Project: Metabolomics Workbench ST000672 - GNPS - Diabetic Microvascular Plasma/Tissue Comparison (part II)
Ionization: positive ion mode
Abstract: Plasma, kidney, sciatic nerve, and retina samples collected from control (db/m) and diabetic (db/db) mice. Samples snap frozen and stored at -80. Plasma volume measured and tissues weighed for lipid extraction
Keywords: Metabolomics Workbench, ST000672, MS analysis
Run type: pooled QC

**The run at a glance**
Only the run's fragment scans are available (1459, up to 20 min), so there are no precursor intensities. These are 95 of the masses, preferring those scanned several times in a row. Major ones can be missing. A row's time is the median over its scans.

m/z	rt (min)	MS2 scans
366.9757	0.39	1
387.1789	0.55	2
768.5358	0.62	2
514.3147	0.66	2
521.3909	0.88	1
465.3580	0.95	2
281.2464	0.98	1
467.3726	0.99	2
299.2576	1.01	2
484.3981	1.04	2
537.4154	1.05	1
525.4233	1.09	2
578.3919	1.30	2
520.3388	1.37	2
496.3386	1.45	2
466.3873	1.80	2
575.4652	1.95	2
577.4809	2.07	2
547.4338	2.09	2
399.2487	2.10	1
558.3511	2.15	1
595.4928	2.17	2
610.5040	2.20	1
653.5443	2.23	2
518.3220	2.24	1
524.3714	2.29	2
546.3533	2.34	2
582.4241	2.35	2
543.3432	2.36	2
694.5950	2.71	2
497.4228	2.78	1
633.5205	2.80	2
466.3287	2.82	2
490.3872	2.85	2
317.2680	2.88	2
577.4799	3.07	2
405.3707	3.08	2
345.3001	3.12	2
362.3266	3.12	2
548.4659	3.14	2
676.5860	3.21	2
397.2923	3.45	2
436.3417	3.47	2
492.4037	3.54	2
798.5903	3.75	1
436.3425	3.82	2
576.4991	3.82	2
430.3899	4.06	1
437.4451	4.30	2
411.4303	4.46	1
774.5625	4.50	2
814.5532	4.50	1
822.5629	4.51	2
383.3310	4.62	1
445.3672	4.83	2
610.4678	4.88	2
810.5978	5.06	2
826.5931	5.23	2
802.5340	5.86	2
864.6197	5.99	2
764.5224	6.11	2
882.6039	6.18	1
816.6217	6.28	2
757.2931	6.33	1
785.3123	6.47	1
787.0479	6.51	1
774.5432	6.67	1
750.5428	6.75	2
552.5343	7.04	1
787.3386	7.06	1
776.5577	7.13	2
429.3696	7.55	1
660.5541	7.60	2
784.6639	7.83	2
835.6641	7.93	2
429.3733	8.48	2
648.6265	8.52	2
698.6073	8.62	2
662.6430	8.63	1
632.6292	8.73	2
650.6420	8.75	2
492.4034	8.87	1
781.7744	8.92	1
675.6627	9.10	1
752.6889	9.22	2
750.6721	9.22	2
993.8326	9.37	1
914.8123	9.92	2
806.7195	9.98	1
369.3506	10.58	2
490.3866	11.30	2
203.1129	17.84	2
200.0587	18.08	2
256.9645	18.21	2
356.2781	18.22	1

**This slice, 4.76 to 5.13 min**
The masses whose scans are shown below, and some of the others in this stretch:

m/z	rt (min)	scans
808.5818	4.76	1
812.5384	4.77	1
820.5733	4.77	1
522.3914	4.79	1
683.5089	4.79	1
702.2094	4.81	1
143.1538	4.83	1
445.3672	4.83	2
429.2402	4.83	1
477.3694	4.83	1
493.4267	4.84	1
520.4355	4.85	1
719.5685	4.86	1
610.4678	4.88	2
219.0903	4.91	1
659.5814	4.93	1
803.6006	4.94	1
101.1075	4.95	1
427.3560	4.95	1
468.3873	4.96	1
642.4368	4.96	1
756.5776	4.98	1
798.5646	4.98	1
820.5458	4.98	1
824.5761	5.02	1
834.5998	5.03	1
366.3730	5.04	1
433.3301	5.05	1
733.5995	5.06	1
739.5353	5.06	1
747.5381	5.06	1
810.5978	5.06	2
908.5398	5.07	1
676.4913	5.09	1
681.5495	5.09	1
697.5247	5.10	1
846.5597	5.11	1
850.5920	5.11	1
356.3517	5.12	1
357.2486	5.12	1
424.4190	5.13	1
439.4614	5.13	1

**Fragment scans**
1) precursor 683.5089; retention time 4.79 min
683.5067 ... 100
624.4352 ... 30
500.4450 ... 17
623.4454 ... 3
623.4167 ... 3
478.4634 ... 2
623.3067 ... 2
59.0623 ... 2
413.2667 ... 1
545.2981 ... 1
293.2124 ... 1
Ion C36H73N2NaO6P+, likely [M+Na]+ of C36H73N2O6P; structure open. Class: Sphingolipids.
Assigned peaks: 623.4454 = C34H65NaO6P+ (C2H8N2 lost); 624.4352 = C33H64NNaO6P+ (C3H9N lost); 683.5067 = C36H73N2NaO6P+ (precursor)

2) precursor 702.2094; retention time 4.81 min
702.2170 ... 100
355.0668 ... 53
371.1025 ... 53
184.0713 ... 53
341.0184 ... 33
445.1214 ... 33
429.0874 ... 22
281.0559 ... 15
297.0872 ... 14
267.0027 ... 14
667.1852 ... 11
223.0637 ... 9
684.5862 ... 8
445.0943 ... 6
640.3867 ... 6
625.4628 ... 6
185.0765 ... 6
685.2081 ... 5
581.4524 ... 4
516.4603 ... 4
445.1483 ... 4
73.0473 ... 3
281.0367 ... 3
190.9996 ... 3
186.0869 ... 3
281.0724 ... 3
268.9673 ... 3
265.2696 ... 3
Likely siloxane background ion.

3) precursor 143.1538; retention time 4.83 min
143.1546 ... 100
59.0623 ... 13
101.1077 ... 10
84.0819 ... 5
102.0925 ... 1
Ion C8H19N2+, likely [M+H]+ of C8H18N2; structure open.
Assigned peaks: 84.0819 = C5H10N+ (C3H9N lost); 101.1077 = C5H13N2+ (C3H6 lost); 143.1546 = C8H19N2+ (precursor)
Structure candidates for C8H18N2 [M+H]+, most likely first: N,N'-di(propan-2-yl)ethene-1,2-diamine, CC(C)NC=CNC(C)C (0.06); N,N'-di(propan-2-yl)ethanimidamide, CC(=NC(C)C)NC(C)C (0.06); something else (0.88)

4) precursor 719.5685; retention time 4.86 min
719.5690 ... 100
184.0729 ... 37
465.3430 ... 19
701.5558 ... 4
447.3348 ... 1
Ion C39H80N2O7P+, likely [M+H]+ of C39H79N2O7P; structure open.
Assigned peaks: 184.0729 = C5H15NO4P+; 465.3430 = C23H50N2O5P+; 719.5690 = C39H80N2O7P+ (precursor)

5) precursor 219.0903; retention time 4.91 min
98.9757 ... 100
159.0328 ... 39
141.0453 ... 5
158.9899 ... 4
Likely metal adduct ion.

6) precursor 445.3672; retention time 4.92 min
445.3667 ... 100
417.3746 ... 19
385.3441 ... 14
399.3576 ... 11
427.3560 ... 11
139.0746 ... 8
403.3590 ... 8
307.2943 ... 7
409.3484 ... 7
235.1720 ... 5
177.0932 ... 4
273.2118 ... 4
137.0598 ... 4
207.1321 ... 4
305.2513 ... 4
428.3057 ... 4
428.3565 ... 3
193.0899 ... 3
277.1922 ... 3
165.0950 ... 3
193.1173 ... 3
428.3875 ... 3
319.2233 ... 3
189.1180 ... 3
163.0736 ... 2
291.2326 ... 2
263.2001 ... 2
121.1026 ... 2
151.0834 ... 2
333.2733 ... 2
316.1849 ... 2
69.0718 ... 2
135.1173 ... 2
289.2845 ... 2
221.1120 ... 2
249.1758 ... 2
Composition C29H49O3+; not identified further. This scan alone may not settle the call.

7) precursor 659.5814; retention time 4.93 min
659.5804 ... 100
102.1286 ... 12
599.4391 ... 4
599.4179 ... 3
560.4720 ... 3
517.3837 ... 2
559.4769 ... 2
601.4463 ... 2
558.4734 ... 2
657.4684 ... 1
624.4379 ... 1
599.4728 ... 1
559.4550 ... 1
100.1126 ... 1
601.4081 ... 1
Low-mass fragments fit 102.1286 C6H16N+, 100.1126 C6H14N+.

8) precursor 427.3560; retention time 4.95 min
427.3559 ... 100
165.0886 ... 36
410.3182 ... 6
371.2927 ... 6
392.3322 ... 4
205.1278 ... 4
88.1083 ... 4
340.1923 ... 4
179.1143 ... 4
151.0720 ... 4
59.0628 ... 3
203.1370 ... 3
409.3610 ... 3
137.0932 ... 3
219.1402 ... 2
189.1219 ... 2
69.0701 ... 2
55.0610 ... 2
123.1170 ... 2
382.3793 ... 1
Ion formula probably C29H47O2+.

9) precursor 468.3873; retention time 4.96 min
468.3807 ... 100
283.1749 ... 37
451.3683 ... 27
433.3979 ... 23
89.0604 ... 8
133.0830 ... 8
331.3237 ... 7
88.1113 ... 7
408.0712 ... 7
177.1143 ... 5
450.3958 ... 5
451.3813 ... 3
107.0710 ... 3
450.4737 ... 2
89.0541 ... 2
Low-mass fragments fit 107.0710 C4H11O3+, 89.0604 C4H9O2+, 88.1113 C5H14N+. Possible markers: 89.0604 (polyethylene glycol unit).

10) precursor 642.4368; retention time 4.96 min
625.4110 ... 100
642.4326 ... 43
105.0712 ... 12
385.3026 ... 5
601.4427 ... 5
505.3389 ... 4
Ion formula probably C38H60NO7+.
Assigned peaks: 625.4110 = C38H57O7+ (NH3 lost); 642.4326 = C38H60NO7+ (precursor)
Structure candidates for C38H56O7 [M+NH4]+, most likely first: CCCCCCCCCCCCCCCC(=O)OCC(O)C1OC(c2ccc(C)cc2)OC2COC(c3ccc(C)cc3)OC21 (in silico) (0.10); something else (0.90)

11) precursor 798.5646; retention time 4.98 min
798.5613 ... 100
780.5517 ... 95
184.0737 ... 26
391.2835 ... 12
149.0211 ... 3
Ion C44H81NO9P+, likely [M+H]+ of C44H80NO9P; structure open. Class: Glycerophospholipids.
Assigned peaks: 184.0737 = C5H15NO4P+; 391.2835 = C24H39O4+; 780.5517 = C44H79NO8P+ (H2O lost); 798.5613 = C44H81NO9P+ (precursor)

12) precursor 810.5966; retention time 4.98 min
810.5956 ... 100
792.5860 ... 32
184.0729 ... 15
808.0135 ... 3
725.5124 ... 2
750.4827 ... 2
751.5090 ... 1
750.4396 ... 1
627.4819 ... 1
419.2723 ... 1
Probably PC 36:1, C44H86NO8P, as [M+Na]+. This ion alone may not settle the call.
Assigned peaks: 725.5124 = C39H75NaO8P+ (C5H11N lost); 792.5860 = C44H84NNaO7P+ (H2O lost); 810.5956 = C44H86NNaO8P+ (precursor)

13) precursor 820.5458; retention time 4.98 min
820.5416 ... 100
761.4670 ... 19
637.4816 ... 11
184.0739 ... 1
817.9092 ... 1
Elutes with scan 11, and together they fit one molecule, C44H80NO9P, as [M+H]+ there and [M+Na]+ here. The ion is then C44H80NNaO9P+.

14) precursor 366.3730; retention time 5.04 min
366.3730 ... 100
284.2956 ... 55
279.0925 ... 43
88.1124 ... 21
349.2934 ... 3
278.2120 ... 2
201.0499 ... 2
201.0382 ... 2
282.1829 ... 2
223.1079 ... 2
Tentatively N-cyclohexyloctadecanamide, CCCCCCCCCCCCCCCCCC(=O)NC1CCCCC1 or a related isomer (C24H47NO, [M+H]+).
Assigned peaks: 88.1124 = C5H14N+; 284.2956 = C18H38NO+ (C6H10 lost); 366.3730 = C24H48NO+ (precursor)

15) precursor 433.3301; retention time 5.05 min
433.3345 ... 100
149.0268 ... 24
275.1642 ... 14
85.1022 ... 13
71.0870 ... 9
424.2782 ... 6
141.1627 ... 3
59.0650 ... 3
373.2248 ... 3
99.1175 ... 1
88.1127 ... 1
Composition C27H45O4+; not identified further. This scan alone may not settle the call.

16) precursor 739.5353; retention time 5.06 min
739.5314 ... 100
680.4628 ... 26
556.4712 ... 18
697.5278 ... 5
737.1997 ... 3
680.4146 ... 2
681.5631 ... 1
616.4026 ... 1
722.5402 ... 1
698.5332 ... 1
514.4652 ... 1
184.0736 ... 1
Losses from the precursor: C2H2O to 697.5278, C3H9N to 680.4628. Ranked ion formulas (unconfirmed): C41H76N2O7P+ 0.12.

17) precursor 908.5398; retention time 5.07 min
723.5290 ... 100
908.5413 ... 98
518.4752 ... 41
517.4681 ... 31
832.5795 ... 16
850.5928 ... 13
Probably PS 46:12, C52H78NO10P, as [M+H]+.
Assigned peaks: 518.4752 = C37H60N+; 908.5413 = C52H79NO10P+ (precursor)

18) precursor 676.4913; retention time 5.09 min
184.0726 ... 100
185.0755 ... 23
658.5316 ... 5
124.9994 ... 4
Fragments are those of a phosphatidylcholine. Mass fits PC 28:1, C36H70NO8P, as [M+H]+.
Assigned peaks: 184.0726 = C5H15NO4P+

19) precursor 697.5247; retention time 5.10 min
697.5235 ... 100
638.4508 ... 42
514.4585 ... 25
[M+Na]+ of SM 32:1;O2, C37H75N2O6P.
Assigned peaks: 514.4585 = C32H61NNaO2+; 638.4508 = C34H66NNaO6P+ (C3H9N lost); 697.5235 = C37H75N2NaO6P+ (precursor)

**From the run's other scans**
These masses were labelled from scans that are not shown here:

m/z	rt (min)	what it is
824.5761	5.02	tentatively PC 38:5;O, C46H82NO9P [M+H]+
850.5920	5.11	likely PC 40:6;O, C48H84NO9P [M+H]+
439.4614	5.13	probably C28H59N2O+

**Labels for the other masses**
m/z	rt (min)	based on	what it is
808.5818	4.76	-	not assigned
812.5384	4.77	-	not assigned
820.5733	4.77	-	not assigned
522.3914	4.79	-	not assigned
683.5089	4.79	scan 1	probably C36H73N2O6P [M+Na]+
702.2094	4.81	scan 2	probably a siloxane background ion
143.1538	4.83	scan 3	probably C8H18N2 [M+H]+
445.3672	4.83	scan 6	probably C29H49O3+
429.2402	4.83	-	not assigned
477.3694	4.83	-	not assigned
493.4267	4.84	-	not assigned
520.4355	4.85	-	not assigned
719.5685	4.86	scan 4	probably C39H79N2O7P [M+H]+
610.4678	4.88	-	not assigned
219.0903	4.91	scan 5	probably a metal adduct ion
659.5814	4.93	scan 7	not assigned
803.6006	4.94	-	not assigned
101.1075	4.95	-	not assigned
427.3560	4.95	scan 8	tentatively C29H47O2+
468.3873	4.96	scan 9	not assigned
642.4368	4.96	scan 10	tentatively C38H60NO7+
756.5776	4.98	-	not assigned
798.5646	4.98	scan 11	probably C44H80NO9P [M+H]+
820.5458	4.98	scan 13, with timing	probably [M+Na]+ of the molecule that gives 798.5646 (C44H80NO9P)
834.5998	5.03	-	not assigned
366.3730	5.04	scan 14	tentatively N-cyclohexyloctadecanamide or an isomer, C24H47NO [M+H]+, usually a lab contaminant
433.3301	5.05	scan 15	probably C27H45O4+
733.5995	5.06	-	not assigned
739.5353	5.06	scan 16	not assigned
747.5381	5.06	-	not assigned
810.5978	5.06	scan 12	likely PC 36:1, C44H86NO8P [M+Na]+
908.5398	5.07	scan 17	likely PS 46:12, C52H78NO10P [M+H]+
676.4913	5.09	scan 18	PC 28:1, C36H70NO8P [M+H]+
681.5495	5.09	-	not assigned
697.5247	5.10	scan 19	SM 32:1;O2, C37H75N2O6P [M+Na]+
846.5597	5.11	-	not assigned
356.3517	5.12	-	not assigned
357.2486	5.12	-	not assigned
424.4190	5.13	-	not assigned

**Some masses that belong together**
- At 4.98 min, 2 masses probably come from one molecule, C44H80NO9P: 798.5646 [M+H]+ and 820.5458 [M+Na]+.